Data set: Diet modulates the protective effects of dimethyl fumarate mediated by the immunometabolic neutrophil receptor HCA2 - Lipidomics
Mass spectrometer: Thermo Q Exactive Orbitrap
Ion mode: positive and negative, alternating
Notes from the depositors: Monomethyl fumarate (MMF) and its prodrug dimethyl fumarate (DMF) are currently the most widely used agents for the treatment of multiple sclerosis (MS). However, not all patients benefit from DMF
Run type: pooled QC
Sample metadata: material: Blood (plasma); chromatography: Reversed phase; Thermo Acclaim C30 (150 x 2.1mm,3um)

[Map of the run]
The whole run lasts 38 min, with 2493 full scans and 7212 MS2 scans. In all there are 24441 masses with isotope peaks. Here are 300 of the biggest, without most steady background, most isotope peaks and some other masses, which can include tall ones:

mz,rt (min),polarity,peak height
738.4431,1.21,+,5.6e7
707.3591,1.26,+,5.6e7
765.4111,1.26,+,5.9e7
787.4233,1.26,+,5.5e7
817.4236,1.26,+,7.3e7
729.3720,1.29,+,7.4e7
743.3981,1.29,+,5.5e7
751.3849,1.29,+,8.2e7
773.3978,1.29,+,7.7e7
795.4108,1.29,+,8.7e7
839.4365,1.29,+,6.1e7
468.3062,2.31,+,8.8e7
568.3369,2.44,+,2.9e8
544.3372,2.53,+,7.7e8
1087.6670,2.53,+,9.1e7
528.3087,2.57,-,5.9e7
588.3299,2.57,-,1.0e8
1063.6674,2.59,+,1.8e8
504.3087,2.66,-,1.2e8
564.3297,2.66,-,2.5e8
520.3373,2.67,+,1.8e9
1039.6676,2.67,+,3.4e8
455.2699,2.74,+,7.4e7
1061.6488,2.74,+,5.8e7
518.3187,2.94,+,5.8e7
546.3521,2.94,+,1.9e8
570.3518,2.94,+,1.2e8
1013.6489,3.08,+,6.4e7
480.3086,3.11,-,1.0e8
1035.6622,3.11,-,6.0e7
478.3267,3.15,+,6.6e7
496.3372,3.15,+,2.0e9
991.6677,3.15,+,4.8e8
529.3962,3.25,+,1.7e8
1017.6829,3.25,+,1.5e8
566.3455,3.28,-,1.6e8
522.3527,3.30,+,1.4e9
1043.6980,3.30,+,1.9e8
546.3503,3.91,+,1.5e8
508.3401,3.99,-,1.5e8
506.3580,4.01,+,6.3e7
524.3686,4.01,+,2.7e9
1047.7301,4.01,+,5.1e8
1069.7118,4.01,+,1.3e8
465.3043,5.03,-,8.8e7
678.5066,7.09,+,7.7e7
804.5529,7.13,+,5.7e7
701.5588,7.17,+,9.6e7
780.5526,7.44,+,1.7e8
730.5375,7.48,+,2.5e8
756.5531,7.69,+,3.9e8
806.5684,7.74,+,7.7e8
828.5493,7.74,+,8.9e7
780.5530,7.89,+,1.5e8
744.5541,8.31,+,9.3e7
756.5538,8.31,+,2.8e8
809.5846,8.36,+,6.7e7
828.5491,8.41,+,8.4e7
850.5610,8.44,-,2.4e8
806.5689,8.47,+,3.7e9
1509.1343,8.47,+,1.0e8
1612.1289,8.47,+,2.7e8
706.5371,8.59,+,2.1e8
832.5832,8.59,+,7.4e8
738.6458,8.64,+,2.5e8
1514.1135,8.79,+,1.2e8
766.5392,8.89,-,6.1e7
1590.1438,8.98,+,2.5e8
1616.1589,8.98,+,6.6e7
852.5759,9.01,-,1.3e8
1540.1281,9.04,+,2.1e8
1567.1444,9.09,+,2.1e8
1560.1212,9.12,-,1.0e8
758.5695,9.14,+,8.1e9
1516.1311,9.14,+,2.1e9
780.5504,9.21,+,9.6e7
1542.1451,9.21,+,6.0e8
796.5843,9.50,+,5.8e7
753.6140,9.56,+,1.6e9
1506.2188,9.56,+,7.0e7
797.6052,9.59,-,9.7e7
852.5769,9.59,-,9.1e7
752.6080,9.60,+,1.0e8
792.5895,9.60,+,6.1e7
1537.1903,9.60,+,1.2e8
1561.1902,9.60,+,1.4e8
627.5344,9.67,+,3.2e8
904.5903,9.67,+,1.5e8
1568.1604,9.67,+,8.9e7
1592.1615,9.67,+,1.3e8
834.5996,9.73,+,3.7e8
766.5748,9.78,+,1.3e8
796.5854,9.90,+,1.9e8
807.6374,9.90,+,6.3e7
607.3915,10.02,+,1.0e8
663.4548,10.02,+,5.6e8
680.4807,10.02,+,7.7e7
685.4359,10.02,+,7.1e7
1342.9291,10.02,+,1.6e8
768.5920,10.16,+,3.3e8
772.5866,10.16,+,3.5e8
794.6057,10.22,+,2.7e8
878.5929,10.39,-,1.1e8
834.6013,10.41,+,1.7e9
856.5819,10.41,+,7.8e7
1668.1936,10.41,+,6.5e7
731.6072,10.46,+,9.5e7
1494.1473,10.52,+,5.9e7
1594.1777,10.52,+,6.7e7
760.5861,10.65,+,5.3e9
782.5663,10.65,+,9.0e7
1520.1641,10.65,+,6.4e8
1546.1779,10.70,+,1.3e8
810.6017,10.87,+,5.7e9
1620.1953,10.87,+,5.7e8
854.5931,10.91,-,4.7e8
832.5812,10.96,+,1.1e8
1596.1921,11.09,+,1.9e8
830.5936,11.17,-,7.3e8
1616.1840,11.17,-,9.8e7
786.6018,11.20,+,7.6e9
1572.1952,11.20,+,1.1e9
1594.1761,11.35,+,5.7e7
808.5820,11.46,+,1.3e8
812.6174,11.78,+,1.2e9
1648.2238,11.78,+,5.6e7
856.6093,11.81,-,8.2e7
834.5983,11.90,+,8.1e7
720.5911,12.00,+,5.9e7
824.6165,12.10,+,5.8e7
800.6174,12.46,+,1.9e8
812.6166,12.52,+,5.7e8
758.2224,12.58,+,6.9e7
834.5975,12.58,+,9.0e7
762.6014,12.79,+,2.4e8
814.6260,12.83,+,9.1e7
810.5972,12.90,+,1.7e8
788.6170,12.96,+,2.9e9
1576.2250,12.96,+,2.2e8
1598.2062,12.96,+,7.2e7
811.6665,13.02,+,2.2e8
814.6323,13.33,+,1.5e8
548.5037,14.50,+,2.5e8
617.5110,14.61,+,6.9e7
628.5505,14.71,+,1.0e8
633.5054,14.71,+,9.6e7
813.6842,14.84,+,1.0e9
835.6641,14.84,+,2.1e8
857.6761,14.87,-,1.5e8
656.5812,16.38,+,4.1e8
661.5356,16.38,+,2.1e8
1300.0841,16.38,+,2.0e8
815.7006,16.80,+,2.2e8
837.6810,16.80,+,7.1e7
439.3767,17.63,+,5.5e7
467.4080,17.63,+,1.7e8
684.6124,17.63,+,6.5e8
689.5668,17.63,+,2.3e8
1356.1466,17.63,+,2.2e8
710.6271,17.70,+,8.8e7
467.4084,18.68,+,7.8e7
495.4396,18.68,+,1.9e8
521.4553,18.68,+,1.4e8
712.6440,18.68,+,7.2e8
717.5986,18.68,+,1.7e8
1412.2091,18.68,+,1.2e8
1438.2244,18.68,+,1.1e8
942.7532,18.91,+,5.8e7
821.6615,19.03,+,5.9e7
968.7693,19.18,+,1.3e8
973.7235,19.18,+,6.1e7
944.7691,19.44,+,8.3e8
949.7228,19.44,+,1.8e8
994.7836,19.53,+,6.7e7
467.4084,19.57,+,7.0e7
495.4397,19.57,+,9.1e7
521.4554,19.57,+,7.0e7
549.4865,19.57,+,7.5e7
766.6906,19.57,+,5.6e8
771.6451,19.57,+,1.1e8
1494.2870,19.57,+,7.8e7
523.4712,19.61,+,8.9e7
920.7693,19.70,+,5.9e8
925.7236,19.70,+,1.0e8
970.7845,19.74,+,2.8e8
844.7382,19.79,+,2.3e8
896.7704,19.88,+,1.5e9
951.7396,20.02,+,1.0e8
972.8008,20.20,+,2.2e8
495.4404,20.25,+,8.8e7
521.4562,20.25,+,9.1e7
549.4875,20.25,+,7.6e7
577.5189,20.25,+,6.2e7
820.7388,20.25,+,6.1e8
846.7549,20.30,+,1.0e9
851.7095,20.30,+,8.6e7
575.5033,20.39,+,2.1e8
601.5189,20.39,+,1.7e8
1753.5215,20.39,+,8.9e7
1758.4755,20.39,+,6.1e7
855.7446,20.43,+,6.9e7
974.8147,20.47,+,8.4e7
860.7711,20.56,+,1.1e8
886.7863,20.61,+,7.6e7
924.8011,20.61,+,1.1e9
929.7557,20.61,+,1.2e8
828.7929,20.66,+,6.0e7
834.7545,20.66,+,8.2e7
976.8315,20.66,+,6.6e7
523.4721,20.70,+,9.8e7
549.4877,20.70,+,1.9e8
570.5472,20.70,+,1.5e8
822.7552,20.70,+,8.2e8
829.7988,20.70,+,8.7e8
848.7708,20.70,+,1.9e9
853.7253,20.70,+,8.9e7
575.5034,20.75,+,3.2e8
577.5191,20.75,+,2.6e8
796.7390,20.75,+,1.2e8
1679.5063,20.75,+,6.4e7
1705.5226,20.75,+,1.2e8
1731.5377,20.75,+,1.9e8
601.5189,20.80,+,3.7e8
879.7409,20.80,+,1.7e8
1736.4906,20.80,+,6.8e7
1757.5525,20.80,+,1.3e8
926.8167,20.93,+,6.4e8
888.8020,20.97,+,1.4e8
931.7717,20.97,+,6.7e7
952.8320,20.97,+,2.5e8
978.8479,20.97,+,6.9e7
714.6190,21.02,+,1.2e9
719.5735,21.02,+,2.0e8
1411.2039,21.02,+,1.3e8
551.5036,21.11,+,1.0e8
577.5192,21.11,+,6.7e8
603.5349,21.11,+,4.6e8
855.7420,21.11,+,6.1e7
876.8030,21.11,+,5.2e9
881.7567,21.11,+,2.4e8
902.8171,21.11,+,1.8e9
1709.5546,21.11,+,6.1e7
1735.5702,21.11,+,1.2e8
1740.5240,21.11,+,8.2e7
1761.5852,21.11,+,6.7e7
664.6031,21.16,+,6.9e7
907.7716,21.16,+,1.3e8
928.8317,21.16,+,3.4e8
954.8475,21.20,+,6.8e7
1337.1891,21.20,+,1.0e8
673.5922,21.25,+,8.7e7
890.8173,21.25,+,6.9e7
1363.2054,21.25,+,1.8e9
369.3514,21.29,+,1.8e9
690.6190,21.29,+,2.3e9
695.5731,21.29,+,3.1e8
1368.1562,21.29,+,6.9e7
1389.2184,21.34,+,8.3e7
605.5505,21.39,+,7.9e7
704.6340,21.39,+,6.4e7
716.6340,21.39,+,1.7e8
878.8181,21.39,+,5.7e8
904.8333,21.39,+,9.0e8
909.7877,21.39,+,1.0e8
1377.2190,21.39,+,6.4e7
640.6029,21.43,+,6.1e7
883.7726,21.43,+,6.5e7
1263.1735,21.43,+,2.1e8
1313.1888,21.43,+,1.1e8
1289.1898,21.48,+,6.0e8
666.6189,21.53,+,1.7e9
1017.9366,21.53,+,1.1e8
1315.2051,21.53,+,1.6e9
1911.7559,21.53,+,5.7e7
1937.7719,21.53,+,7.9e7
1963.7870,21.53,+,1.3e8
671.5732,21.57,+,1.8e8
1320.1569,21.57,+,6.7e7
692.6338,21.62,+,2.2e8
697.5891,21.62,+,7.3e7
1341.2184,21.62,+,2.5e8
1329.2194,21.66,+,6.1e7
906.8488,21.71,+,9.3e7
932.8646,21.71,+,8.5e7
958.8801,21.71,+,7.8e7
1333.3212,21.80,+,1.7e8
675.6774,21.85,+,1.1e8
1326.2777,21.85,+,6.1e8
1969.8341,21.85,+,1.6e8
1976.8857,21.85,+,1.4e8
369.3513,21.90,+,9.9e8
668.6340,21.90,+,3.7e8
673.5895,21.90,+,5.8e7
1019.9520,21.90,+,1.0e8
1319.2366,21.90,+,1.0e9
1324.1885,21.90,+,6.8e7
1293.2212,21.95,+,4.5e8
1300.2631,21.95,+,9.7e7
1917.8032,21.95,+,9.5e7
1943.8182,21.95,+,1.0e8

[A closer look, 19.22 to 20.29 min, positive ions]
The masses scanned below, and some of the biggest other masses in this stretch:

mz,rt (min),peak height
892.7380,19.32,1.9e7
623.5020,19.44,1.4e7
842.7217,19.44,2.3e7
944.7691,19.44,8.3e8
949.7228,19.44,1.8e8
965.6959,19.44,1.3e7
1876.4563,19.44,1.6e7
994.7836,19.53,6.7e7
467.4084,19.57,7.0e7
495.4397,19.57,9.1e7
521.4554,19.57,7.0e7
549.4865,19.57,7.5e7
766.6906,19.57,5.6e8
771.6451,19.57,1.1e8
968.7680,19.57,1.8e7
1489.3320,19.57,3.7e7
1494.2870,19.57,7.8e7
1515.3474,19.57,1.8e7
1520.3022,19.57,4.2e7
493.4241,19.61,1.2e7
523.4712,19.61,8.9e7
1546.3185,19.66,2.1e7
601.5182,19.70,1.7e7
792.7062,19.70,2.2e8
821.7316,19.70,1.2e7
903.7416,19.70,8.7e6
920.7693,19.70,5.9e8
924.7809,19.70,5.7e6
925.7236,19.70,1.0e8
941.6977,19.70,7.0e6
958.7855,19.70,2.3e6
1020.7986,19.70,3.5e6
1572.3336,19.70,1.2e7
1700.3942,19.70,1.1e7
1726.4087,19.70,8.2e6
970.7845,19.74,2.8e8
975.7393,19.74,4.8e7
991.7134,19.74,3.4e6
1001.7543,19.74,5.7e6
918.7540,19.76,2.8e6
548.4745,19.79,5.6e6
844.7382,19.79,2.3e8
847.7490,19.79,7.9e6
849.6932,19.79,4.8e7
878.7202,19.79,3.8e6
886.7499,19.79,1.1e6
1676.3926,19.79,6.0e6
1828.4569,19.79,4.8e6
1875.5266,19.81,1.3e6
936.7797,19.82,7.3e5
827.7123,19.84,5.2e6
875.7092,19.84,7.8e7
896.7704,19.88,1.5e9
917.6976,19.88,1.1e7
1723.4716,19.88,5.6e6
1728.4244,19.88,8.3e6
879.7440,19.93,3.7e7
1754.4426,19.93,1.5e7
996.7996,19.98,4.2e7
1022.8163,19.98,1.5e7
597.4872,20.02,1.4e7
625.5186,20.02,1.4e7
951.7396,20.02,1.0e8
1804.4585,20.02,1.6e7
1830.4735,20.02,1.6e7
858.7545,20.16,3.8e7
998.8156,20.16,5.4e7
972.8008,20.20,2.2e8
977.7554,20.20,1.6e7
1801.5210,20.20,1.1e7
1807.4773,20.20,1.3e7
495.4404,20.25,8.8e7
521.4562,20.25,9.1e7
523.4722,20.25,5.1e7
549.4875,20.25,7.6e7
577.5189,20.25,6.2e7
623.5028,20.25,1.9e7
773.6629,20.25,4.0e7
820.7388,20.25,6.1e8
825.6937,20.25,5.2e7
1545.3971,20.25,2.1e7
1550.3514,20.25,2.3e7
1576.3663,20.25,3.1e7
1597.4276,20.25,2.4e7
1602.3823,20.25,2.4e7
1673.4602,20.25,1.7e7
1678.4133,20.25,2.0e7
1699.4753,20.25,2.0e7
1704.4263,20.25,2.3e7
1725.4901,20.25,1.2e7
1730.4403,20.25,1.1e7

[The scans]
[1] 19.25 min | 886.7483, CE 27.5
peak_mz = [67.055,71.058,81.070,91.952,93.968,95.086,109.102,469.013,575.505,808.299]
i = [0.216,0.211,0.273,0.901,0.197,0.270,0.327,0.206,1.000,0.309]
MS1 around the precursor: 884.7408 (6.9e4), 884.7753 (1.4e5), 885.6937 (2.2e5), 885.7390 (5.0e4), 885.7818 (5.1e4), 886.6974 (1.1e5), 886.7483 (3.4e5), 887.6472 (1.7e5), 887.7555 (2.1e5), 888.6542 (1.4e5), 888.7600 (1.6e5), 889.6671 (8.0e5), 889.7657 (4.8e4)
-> Ion formula probably C55H100NO7+.
Peaks: 67.055: C5H7+ | 81.070: C6H9+ | 95.086: C7H11+ | 109.102: C8H13+ | 575.505: C37H67O4+

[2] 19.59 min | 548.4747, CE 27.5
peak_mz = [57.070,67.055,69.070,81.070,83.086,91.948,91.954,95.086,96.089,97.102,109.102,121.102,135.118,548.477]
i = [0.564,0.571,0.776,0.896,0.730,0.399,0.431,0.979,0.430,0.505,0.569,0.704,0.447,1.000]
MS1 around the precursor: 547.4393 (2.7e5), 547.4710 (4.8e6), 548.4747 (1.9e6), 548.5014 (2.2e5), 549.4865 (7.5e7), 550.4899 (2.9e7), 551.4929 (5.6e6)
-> Ion formula probably C35H63O4+.

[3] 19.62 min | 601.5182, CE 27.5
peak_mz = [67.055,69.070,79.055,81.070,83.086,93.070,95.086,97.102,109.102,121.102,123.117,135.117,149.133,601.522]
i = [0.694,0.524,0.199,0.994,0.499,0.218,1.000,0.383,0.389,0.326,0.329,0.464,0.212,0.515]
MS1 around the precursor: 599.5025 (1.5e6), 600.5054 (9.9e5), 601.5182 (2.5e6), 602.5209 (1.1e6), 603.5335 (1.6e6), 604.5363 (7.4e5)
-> Likely formula C39H70O5 ([M+H-H2O]+, ion C39H69O4+). Class: Glycerolipids.
Peaks: 67.055: C5H7+ | 69.070: C5H9+ | 79.055: C6H7+ | 81.070: C6H9+ | 83.086: C6H11+ | 93.070: C7H9+ | 95.086: C7H11+ | 97.102: C7H13+ | 109.102: C8H13+ | 121.102: C9H13+ | 123.117: C9H15+ | 135.117: C10H15+ | 149.133: C11H17+ | 601.522: precursor

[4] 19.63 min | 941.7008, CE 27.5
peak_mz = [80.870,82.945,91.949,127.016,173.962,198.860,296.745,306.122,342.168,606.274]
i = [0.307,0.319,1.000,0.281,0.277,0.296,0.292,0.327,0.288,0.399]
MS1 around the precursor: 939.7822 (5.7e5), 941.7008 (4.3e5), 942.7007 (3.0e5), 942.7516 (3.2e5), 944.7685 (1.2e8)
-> Ion formula probably C59H98KO6+. This ion alone may not settle the call. Much of the strong signal is not assigned to this ion.

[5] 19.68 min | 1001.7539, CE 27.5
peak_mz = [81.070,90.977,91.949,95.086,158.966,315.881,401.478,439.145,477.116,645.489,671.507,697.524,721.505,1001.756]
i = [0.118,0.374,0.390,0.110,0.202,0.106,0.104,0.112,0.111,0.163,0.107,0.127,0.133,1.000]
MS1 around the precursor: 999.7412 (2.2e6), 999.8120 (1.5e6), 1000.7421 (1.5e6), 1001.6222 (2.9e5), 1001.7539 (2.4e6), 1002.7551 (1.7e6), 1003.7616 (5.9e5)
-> Ion formula C65H102NaO6+; adduct and structure open. This ion alone may not settle the call.

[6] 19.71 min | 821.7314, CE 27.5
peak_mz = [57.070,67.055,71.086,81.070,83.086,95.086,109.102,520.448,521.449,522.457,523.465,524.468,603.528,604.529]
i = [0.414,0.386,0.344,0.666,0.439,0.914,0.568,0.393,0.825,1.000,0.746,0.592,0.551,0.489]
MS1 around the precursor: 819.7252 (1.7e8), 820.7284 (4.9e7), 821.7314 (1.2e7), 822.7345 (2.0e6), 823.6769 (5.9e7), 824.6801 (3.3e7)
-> Ion formula probably C50H97N2O6+. This ion alone may not settle the call.
Peaks: 57.070: C4H9+ | 67.055: C5H7+ | 71.086: C5H11+ | 81.070: C6H9+ | 83.086: C6H11+ | 95.086: C7H11+ | 109.102: C8H13+ | 521.449: C32H59NO4+• | 522.457: C32H60NO4+ | 524.468: C32H62NO4+ | 603.528: C38H69NO4+• | 604.529: C38H70NO4+

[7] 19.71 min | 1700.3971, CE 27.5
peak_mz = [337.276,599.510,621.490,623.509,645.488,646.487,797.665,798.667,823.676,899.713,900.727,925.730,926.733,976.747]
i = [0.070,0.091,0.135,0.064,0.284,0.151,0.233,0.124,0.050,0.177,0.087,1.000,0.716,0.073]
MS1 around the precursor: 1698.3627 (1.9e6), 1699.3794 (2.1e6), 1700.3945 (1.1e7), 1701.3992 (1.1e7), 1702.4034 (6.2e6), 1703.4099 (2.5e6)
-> Ion formula probably C108H188NaO12+. This ion alone may not settle the call. Much of the strong signal is not assigned to this ion.

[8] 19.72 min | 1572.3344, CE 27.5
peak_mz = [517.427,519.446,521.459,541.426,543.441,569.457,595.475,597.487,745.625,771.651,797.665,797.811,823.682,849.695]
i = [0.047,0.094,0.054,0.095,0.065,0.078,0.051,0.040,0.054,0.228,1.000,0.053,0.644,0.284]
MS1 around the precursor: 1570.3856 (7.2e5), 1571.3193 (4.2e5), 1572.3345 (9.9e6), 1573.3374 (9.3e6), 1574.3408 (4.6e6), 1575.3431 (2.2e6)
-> Ion formula C98H180NaO12+; adduct and structure open. This ion alone may not settle the call. Much of the strong signal is not assigned to this ion.

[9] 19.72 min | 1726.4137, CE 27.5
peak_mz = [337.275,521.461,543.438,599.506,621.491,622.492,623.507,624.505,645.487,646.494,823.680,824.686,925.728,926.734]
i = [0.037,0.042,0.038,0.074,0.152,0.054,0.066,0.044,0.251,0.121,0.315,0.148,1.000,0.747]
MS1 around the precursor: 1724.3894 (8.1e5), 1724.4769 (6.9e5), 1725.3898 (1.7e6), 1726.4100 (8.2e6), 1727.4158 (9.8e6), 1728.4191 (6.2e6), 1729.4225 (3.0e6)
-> Ion formula probably C112H189O12+. This ion alone may not settle the call. Much of the strong signal is not assigned to this ion.

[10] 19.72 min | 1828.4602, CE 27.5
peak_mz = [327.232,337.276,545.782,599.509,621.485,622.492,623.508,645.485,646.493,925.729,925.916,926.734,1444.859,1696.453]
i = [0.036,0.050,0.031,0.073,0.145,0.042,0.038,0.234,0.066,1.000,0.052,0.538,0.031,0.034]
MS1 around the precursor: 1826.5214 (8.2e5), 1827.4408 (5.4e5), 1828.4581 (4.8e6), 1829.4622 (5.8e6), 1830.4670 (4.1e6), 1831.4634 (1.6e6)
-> Ion formula probably C118H196NaO12+. This ion alone may not settle the call. Much of the strong signal is not assigned to this ion.

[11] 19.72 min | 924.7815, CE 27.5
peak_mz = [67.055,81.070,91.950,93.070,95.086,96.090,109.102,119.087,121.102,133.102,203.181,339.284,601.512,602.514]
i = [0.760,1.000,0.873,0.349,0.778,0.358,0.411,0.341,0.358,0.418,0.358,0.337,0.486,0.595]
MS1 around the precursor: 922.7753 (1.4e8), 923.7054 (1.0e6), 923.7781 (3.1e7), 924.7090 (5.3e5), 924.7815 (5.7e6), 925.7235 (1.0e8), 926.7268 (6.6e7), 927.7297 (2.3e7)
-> Fragments with one fitting formula: 133.102 C10H13+, 121.102 C9H13+, 119.087 C9H11+, 109.102 C8H13+, 95.086 C7H11+, 93.070 C7H9+, 81.070 C6H9+, 67.055 C5H7+.

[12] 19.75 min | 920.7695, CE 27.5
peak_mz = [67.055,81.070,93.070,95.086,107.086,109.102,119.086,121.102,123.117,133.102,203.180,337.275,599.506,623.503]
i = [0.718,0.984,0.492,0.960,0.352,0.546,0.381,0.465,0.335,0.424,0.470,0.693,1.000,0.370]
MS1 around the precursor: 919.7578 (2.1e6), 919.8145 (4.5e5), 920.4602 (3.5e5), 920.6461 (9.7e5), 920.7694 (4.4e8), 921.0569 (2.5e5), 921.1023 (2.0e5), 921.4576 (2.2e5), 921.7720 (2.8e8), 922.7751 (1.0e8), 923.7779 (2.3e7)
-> Comes out with scan 4, and the two masses fit one molecule, C59H98O6, as [M+K]+ there and [M+NH4]+ here. Lipid: TG 56:8 (C59H98O6, [M+NH4]+).
Peaks: 67.055: C5H7+ | 81.070: C6H9+ | 93.070: C7H9+ | 95.086: C7H11+ | 107.086: C8H11+ | 109.102: C8H13+ | 119.086: C9H11+ | 121.102: C9H13+ | 123.117: C9H15+ | 133.102: C10H13+ | 203.180: C15H23+ | 337.275: C21H37O3+ | 599.506: C39H67O4+ | 623.503: C41H67O4+

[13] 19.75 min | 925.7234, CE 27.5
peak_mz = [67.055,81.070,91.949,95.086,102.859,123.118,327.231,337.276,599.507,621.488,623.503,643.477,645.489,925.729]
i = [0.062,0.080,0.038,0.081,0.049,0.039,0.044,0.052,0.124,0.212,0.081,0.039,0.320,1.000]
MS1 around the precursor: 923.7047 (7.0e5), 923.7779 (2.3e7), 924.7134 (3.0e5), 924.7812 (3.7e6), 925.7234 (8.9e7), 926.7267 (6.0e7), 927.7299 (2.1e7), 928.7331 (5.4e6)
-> Appears at about the same time as scan 12, and the two masses fit one molecule, C59H98O6, as [M+NH4]+ there and [M+Na]+ here. So this ion is probably C59H98NaO6+.
Peaks: 67.055: C5H7+ | 81.070: C6H9+ | 95.086: C7H11+ | 123.118: C9H15+ | 337.276: C21H37O3+ | 643.477: C43H63O4+ | 925.729: precursor

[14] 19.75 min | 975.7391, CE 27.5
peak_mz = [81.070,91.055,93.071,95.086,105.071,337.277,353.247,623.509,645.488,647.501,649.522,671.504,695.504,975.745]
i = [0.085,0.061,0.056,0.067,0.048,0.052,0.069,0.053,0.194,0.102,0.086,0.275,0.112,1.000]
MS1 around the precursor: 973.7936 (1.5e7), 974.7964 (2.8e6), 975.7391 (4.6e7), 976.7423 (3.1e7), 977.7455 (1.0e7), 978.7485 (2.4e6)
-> Ion formula probably C63H100NaO6+.
Peaks: 81.070: C6H9+ | 91.055: C7H7+ | 93.071: C7H9+ | 95.086: C7H11+ | 105.071: C8H9+ | 337.277: C21H37O3+ | 623.509: C41H67O4+ | 647.501: C41H68NaO4+ | 975.745: precursor

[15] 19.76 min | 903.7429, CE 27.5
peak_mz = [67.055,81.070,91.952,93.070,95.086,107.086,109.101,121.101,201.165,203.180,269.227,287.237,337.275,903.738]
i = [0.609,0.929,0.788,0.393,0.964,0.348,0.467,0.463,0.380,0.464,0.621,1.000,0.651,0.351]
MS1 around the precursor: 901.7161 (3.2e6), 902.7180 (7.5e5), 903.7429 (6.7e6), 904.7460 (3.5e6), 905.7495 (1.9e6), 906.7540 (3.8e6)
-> Elutes with scan 12, and the two masses fit one molecule, C59H98O6, as [M+NH4]+ there and [M+H]+ here. The ion is then C59H99O6+.
Peaks: 67.055: C5H7+ | 81.070: C6H9+ | 93.070: C7H9+ | 95.086: C7H11+ | 107.086: C8H11+ | 109.101: C8H13+ | 121.101: C9H13+ | 201.165: C15H21+ | 203.180: C15H23+ | 269.227: C20H29+ | 287.237: C20H31O+ | 337.275: C21H37O3+ | 903.738: precursor

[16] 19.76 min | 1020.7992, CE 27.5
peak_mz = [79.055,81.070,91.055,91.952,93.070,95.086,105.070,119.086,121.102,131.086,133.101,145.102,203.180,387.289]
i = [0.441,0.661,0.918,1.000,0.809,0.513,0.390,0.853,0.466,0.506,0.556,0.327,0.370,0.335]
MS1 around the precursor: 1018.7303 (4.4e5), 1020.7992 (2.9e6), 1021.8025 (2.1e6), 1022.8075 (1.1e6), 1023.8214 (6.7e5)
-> Ion formula probably C67H106NO6+.
Peaks: 79.055: C6H7+ | 81.070: C6H9+ | 91.055: C7H7+ | 93.070: C7H9+ | 95.086: C7H11+ | 105.070: C8H9+ | 119.086: C9H11+ | 121.102: C9H13+ | 131.086: C10H11+ | 133.101: C10H13+ | 145.102: C11H13+ | 203.180: C15H23+ | 387.289: C25H39O3+

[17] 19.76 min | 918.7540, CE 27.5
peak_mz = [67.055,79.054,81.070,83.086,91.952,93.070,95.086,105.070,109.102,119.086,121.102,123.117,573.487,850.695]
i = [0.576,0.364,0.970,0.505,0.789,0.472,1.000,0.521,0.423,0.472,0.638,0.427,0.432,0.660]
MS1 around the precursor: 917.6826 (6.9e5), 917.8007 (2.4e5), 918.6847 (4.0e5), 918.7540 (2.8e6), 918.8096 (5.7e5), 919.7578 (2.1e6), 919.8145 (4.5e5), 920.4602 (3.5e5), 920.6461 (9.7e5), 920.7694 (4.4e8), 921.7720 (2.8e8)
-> Ion formula probably C59H100NO6+.
Peaks: 67.055: C5H7+ | 79.054: C6H7+ | 81.070: C6H9+ | 83.086: C6H11+ | 93.070: C7H9+ | 95.086: C7H11+ | 105.070: C8H9+ | 109.102: C8H13+ | 119.086: C9H11+ | 121.102: C9H13+ | 123.117: C9H15+ | 573.487: C37H65O4+ | 850.695: C54H92NO6+ loss of C5H8

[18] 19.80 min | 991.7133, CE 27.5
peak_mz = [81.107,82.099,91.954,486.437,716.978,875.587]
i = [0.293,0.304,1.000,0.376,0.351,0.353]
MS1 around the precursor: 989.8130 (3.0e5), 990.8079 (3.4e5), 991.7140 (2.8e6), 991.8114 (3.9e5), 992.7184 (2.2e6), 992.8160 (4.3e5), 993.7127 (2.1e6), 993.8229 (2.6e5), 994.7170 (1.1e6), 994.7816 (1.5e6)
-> Comes out with scan 14, and the two masses fit one molecule, C63H100O6, as [M+Na]+ there and [M+K]+ here. That would make the ion C63H100KO6+.

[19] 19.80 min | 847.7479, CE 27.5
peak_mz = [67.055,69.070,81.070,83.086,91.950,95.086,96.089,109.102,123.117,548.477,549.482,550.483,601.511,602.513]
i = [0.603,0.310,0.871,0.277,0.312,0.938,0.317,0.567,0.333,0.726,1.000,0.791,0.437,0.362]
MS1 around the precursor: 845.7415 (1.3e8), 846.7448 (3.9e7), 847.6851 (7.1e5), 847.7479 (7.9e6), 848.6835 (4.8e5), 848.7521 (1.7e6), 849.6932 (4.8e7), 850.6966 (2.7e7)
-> Ion formula probably C52H99N2O6+. This ion alone may not settle the call.
Peaks: 67.055: C5H7+ | 69.070: C5H9+ | 81.070: C6H9+ | 83.086: C6H11+ | 95.086: C7H11+ | 109.102: C8H13+ | 123.117: C9H15+ | 550.483: C34H64NO4+ | 601.511: C38H67NO4+• | 602.513: C38H68NO4+

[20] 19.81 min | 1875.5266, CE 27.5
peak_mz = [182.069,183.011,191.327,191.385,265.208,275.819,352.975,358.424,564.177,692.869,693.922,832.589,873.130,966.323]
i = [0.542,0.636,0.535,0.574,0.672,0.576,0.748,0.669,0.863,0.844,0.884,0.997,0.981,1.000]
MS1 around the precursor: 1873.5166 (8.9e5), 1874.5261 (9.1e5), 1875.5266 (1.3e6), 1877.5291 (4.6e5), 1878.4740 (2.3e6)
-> Ion formula probably C122H204NO12+. This ion alone may not settle the call. Much of the strong signal is not assigned to this ion.

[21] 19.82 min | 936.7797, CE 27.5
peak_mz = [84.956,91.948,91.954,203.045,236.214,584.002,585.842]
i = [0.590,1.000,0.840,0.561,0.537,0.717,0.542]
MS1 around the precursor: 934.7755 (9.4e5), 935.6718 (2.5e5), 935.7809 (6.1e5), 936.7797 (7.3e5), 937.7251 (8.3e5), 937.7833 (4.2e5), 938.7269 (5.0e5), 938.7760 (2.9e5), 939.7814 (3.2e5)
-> Ion formula probably C60H104NO6+. What was isolated is the M+2 isotope of that ion.

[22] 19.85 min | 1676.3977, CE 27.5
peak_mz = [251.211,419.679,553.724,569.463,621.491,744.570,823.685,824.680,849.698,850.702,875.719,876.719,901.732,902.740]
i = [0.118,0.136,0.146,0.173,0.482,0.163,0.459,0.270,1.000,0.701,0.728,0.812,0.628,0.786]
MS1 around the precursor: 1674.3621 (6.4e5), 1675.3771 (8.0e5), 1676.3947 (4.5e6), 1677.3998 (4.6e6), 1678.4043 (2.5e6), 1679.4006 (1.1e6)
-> Ion formula C106H188NaO12+; adduct and structure open. This ion alone may not settle the call. Much of the strong signal is not assigned to this ion.

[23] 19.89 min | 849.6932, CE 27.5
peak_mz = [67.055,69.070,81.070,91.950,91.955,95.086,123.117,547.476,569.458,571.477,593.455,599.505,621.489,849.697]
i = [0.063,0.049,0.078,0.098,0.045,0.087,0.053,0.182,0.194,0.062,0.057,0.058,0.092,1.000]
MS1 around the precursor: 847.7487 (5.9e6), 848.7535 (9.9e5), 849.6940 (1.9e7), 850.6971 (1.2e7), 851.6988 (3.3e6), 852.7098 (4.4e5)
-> Ion formula probably C53H94NaO6+.
Peaks: 67.055: C5H7+ | 69.070: C5H9+ | 81.070: C6H9+ | 95.086: C7H11+ | 123.117: C9H15+ | 547.476: C35H63O4+ | 571.477: C37H63O4+ | 593.455: C37H62NaO4+ | 621.489: C39H66NaO4+ | 849.697: precursor

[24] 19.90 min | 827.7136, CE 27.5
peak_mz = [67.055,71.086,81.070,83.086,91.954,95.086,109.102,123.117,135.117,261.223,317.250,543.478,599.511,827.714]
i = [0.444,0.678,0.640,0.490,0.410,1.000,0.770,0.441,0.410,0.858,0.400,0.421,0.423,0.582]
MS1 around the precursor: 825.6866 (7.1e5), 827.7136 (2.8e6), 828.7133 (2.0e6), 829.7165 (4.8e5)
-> Comes out with scan 23, and together they fit one molecule, C53H94O6, as [M+Na]+ there and [M+H]+ here. Going by this scan only: Fragments with one fitting formula: 135.117 C10H15+, 123.117 C9H15+, 109.102 C8H13+, 95.086 C7H11+, 83.086 C6H11+, 81.070 C6H9+, 71.086 C5H11+, 67.055 C5H7+.

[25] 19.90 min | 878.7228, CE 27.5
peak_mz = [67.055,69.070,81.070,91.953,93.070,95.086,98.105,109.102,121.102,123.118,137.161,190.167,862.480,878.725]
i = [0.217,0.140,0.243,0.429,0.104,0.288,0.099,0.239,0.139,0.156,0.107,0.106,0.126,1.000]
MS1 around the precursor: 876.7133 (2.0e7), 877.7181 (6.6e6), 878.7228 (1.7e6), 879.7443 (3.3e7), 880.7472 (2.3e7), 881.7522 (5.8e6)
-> Ion formula probably C54H97NNaO6+. This ion alone may not settle the call.
Peaks: 67.055: C5H7+ | 69.070: C5H9+ | 81.070: C6H9+ | 93.070: C7H9+ | 95.086: C7H11+ | 109.102: C8H13+ | 121.102: C9H13+ | 123.118: C9H15+ | 878.725: precursor

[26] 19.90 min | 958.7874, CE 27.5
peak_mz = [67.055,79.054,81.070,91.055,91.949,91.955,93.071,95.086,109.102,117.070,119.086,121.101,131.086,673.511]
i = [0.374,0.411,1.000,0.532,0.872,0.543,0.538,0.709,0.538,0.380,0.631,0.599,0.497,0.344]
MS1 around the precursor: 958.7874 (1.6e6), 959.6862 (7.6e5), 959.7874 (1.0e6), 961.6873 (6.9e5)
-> Ion formula probably C62H104NO6+.
Peaks: 67.055: C5H7+ | 79.054: C6H7+ | 81.070: C6H9+ | 91.055: C7H7+ | 93.071: C7H9+ | 95.086: C7H11+ | 109.102: C8H13+ | 117.070: C9H9+ | 119.086: C9H11+ | 121.101: C9H13+ | 131.086: C10H11+ | 673.511: C44H67NO4+•

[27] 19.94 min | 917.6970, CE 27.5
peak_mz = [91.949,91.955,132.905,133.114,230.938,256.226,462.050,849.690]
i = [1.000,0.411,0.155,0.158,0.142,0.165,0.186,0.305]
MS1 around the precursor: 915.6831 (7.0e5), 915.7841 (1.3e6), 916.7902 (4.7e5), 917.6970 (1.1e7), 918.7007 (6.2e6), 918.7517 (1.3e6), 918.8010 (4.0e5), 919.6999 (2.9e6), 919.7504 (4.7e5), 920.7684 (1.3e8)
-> Ion formula probably C57H98KO6+. This ion alone may not settle the call. Much of the strong signal is not assigned to this ion.

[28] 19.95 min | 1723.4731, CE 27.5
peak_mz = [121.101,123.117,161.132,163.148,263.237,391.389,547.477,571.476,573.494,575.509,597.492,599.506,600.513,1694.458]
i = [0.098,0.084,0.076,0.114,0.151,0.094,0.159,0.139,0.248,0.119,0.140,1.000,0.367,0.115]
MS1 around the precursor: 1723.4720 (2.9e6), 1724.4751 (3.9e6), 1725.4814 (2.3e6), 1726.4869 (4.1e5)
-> Ion formula C110H196NO12+; adduct and structure open. This ion alone may not settle the call. Much of the strong signal is not assigned to this ion.

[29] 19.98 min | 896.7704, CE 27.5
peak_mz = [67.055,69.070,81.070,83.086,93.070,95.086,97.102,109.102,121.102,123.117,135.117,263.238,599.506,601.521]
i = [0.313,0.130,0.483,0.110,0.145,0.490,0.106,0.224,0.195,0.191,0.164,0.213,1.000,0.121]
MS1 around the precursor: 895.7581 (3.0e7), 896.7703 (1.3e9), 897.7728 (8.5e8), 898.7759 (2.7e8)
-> Lipid: TG 54:6 (C57H98O6, [M+NH4]+).
Peaks: 67.055: C5H7+ | 69.070: C5H9+ | 81.070: C6H9+ | 83.086: C6H11+ | 93.070: C7H9+ | 95.086: C7H11+ | 97.102: C7H13+ | 109.102: C8H13+ | 121.102: C9H13+ | 123.117: C9H15+ | 135.117: C10H15+ | 263.238: C18H31O+ | 599.506: C39H67O4+ | 601.521: C39H69O4+

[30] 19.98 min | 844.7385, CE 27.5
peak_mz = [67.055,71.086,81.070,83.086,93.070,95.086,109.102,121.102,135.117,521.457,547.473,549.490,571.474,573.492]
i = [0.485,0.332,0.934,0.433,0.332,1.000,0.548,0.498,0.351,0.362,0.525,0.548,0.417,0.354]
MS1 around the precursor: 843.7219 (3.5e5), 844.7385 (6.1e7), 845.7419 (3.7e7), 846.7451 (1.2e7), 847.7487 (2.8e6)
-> Appears at about the same time as scan 23, and together they fit one molecule, C53H94O6, as [M+Na]+ there and [M+NH4]+ here. triacylglycerol; TG 50:4; C53H94O6; [M+NH4]+.
Peaks: 67.055: C5H7+ | 71.086: C5H11+ | 81.070: C6H9+ | 83.086: C6H11+ | 93.070: C7H9+ | 95.086: C7H11+ | 109.102: C8H13+ | 121.102: C9H13+ | 135.117: C10H15+ | 521.457: C33H61O4+ | 547.473: C35H63O4+ | 549.490: C35H65O4+ | 571.474: C37H63O4+ | 573.492: C37H65O4+

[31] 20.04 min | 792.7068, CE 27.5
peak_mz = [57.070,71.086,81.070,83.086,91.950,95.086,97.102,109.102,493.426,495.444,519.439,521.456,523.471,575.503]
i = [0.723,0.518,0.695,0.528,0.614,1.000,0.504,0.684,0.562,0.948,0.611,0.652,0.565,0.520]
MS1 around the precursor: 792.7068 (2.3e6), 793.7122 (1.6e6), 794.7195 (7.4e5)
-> Level 3: TG 46:2 | C49H90O6 | [M+NH4]+.
Peaks: 57.070: C4H9+ | 71.086: C5H11+ | 81.070: C6H9+ | 83.086: C6H11+ | 95.086: C7H11+ | 97.102: C7H13+ | 109.102: C8H13+ | 493.426: C31H57O4+ | 495.444: C31H59O4+ | 519.439: C33H59O4+ | 521.456: C33H61O4+ | 523.471: C33H63O4+ | 575.503: C37H67O4+

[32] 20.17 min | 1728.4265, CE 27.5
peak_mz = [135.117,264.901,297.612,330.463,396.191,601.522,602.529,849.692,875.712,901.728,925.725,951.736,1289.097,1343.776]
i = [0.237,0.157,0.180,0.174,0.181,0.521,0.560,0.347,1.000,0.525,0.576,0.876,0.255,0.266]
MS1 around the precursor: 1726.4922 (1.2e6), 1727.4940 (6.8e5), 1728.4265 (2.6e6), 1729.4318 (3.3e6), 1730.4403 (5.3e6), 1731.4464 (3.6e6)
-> Ion formula probably C110H192NaO12+. This ion alone may not settle the call. Much of the strong signal is not assigned to this ion.

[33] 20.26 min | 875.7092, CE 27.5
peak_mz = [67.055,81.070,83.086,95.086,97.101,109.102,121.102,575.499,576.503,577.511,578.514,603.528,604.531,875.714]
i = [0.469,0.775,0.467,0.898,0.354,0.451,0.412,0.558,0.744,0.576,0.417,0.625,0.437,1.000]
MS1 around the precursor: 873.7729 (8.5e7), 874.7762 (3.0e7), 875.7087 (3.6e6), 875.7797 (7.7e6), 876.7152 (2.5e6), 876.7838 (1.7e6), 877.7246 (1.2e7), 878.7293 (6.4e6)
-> Likely formula C55H96O6 ([M+Na]+, ion C55H96NaO6+). This scan alone may not settle the call. The spectrum may be mixed.
Peaks: 67.055: C5H7+ | 81.070: C6H9+ | 83.086: C6H11+ | 95.086: C7H11+ | 97.101: C7H13+ | 109.102: C8H13+ | 121.102: C9H13+ | 875.714: precursor

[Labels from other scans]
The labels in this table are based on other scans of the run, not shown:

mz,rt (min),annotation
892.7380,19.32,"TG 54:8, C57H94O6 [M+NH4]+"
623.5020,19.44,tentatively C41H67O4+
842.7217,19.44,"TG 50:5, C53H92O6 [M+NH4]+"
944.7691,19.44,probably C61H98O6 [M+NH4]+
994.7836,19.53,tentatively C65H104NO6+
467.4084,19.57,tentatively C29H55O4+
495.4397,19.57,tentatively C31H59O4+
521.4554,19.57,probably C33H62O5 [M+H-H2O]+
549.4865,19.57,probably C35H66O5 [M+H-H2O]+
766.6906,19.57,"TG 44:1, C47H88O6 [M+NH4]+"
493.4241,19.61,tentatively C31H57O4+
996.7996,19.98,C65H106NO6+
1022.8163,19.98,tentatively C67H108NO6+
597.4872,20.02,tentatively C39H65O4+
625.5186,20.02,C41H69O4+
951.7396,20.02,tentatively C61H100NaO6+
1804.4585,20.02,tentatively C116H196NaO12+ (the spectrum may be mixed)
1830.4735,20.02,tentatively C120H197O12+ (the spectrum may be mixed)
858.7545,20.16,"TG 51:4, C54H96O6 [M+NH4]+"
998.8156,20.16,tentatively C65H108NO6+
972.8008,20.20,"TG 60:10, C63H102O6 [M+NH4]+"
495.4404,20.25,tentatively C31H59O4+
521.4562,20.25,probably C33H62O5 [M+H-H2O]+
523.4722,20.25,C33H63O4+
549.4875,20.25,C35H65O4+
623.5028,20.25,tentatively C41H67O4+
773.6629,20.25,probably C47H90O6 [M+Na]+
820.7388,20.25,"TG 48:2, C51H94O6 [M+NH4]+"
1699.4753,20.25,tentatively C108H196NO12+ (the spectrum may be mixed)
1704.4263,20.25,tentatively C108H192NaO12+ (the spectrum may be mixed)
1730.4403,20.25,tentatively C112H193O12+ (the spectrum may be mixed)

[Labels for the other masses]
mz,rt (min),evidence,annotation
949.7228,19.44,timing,probably [M+Na]+ of the molecule that gives 944.7691 (C61H98O6)
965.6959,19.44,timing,probably [M+K]+ of the molecule that gives 944.7691 (C61H98O6)
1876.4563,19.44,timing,probably [2M+Na]+ of the molecule that gives 944.7691 (C61H98O6)
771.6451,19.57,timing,probably [M+Na]+ of the molecule that gives 766.6906 (TG 44:1)
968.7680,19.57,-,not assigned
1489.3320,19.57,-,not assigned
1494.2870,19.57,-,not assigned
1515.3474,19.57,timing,probably [2M+NH4]+ of the molecule that gives 766.6906 (TG 44:1)
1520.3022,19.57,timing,probably [2M+Na]+ of the molecule that gives 766.6906 (TG 44:1)
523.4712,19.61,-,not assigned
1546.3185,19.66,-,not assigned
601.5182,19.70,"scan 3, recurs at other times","probably C39H70O5 [M+H-H2O]+ (perhaps background, or a peak's tail)"
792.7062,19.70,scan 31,"TG 46:2, C49H90O6 [M+NH4]+"
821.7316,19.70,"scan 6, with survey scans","probably an isotope peak of 818.7220, and not the ion that its scan alone suggests"
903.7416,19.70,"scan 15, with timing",probably [M+H]+ of the molecule that gives 920.7693 (TG 56:8)
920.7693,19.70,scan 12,"TG 56:8, C59H98O6 [M+NH4]+"
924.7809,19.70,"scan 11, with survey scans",probably an isotope peak of 920.7693
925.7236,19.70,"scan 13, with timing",probably [M+Na]+ of the molecule that gives 920.7693 (TG 56:8)
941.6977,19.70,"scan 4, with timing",probably [M+K]+ of the molecule that gives 920.7693 (TG 56:8)
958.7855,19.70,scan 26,tentatively C62H104NO6+
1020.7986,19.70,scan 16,tentatively C67H106NO6+
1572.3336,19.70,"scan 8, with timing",probably [2M+Na]+ of the molecule that gives 792.7062 (TG 46:2)
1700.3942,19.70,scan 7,tentatively C108H188NaO12+ (the spectrum may be mixed)
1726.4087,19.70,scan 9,tentatively C112H189O12+ (the spectrum may be mixed)
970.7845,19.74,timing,probably [M+NH4]+ of the molecule that gives 975.7393 (tentatively C63H100O6)
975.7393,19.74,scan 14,"tentatively C63H100NaO6+, which with 970.7845 and 991.7134 fits [M+Na]+ of C63H100O6"
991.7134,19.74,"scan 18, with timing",probably [M+K]+ of the molecule that gives 975.7393 (tentatively C63H100O6)
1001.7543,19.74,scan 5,probably C65H102NaO6+
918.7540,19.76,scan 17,tentatively C59H100NO6+
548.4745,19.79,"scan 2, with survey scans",probably an isotope peak of 547.4711
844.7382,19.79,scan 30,"TG 50:4, C53H94O6 [M+NH4]+"
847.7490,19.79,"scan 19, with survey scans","probably an isotope peak of 844.7382, and not the ion that its scan alone suggests"
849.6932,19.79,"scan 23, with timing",probably [M+Na]+ of the molecule that gives 844.7382 (TG 50:4)
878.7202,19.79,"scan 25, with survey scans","probably an isotope peak of 875.7092, and not the ion that its scan alone suggests"
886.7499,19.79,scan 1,tentatively C55H100NO7+
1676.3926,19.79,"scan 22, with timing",probably [2M+Na]+ of the molecule that gives 844.7382 (TG 50:4)
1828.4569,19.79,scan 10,tentatively C118H196NaO12+ (the spectrum may be mixed)
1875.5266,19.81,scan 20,tentatively C122H204NO12+ (the spectrum may be mixed)
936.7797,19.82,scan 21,perhaps an isotope peak of C60H104NO6+
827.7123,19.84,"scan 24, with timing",probably [M+H]+ of the molecule that gives 844.7382 (TG 50:4)
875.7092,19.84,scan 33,probably C55H96O6 [M+Na]+ (the spectrum may be mixed)
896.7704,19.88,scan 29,"TG 54:6, C57H98O6 [M+NH4]+"
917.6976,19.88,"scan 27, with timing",probably [M+K]+ of the molecule that gives 896.7704 (TG 54:6)
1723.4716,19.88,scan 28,probably C110H196NO12+ (the spectrum may be mixed)
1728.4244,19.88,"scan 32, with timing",probably [2M+Na]+ of the molecule that gives 875.7092 (C55H96O6)
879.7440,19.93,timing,probably [M+H]+ of the molecule that gives 896.7704 (TG 54:6)
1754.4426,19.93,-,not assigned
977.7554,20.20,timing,probably [M+Na]+ of the molecule that gives 972.8008 (TG 60:10)
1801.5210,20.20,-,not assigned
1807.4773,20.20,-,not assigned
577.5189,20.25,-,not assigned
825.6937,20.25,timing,probably [M+Na]+ of the molecule that gives 820.7388 (TG 48:2)
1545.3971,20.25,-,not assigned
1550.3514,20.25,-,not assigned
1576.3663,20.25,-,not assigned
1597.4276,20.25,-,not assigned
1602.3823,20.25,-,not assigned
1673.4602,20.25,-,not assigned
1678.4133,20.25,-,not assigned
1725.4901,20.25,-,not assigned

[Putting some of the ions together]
- At 19.44 min, 4 masses probably come from one molecule, C61H98O6: 944.7691 [M+NH4]+, 949.7228 [M+Na]+, 965.6959 [M+K]+ and 1876.4563 [2M+Na]+.
- At 19.57 min, 4 masses probably come from one molecule, TG 44:1 (C47H88O6): 766.6906 [M+NH4]+, 771.6451 [M+Na]+, 1520.3022 [2M+Na]+ and 1515.3474 [2M+NH4]+.
- At 19.70 min, 4 masses probably come from one molecule, TG 56:8 (C59H98O6): 920.7693 [M+NH4]+, 903.7416 [M+H]+, 925.7236 [M+Na]+ and 941.6977 [M+K]+.
- At 19.70 min, 2 masses probably come from one molecule, TG 46:2 (C49H90O6): 792.7062 [M+NH4]+ and 1572.3336 [2M+Na]+.
- At 19.74 min, 3 masses probably come from one molecule, C63H100O6: 975.7393 [M+Na]+, 970.7845 [M+NH4]+ and 991.7134 [M+K]+.
- At 19.79 min, 4 masses probably come from one molecule, TG 50:4 (C53H94O6): 844.7382 [M+NH4]+, 827.7123 [M+H]+, 849.6932 [M+Na]+ and 1676.3926 [2M+Na]+.
- At 19.84 min, 2 masses probably come from one molecule, C55H96O6: 875.7092 [M+Na]+ and 1728.4244 [2M+Na]+.
- At 19.88 min, 3 masses probably come from one molecule, TG 54:6 (C57H98O6): 896.7704 [M+NH4]+, 879.7440 [M+H]+ and 917.6976 [M+K]+.
- At 20.20 min, 2 masses probably come from one molecule, TG 60:10 (C63H102O6): 972.8008 [M+NH4]+ and 977.7554 [M+Na]+.
- At 20.25 min, 2 masses probably come from one molecule, TG 48:2 (C51H94O6): 820.7388 [M+NH4]+ and 825.6937 [M+Na]+.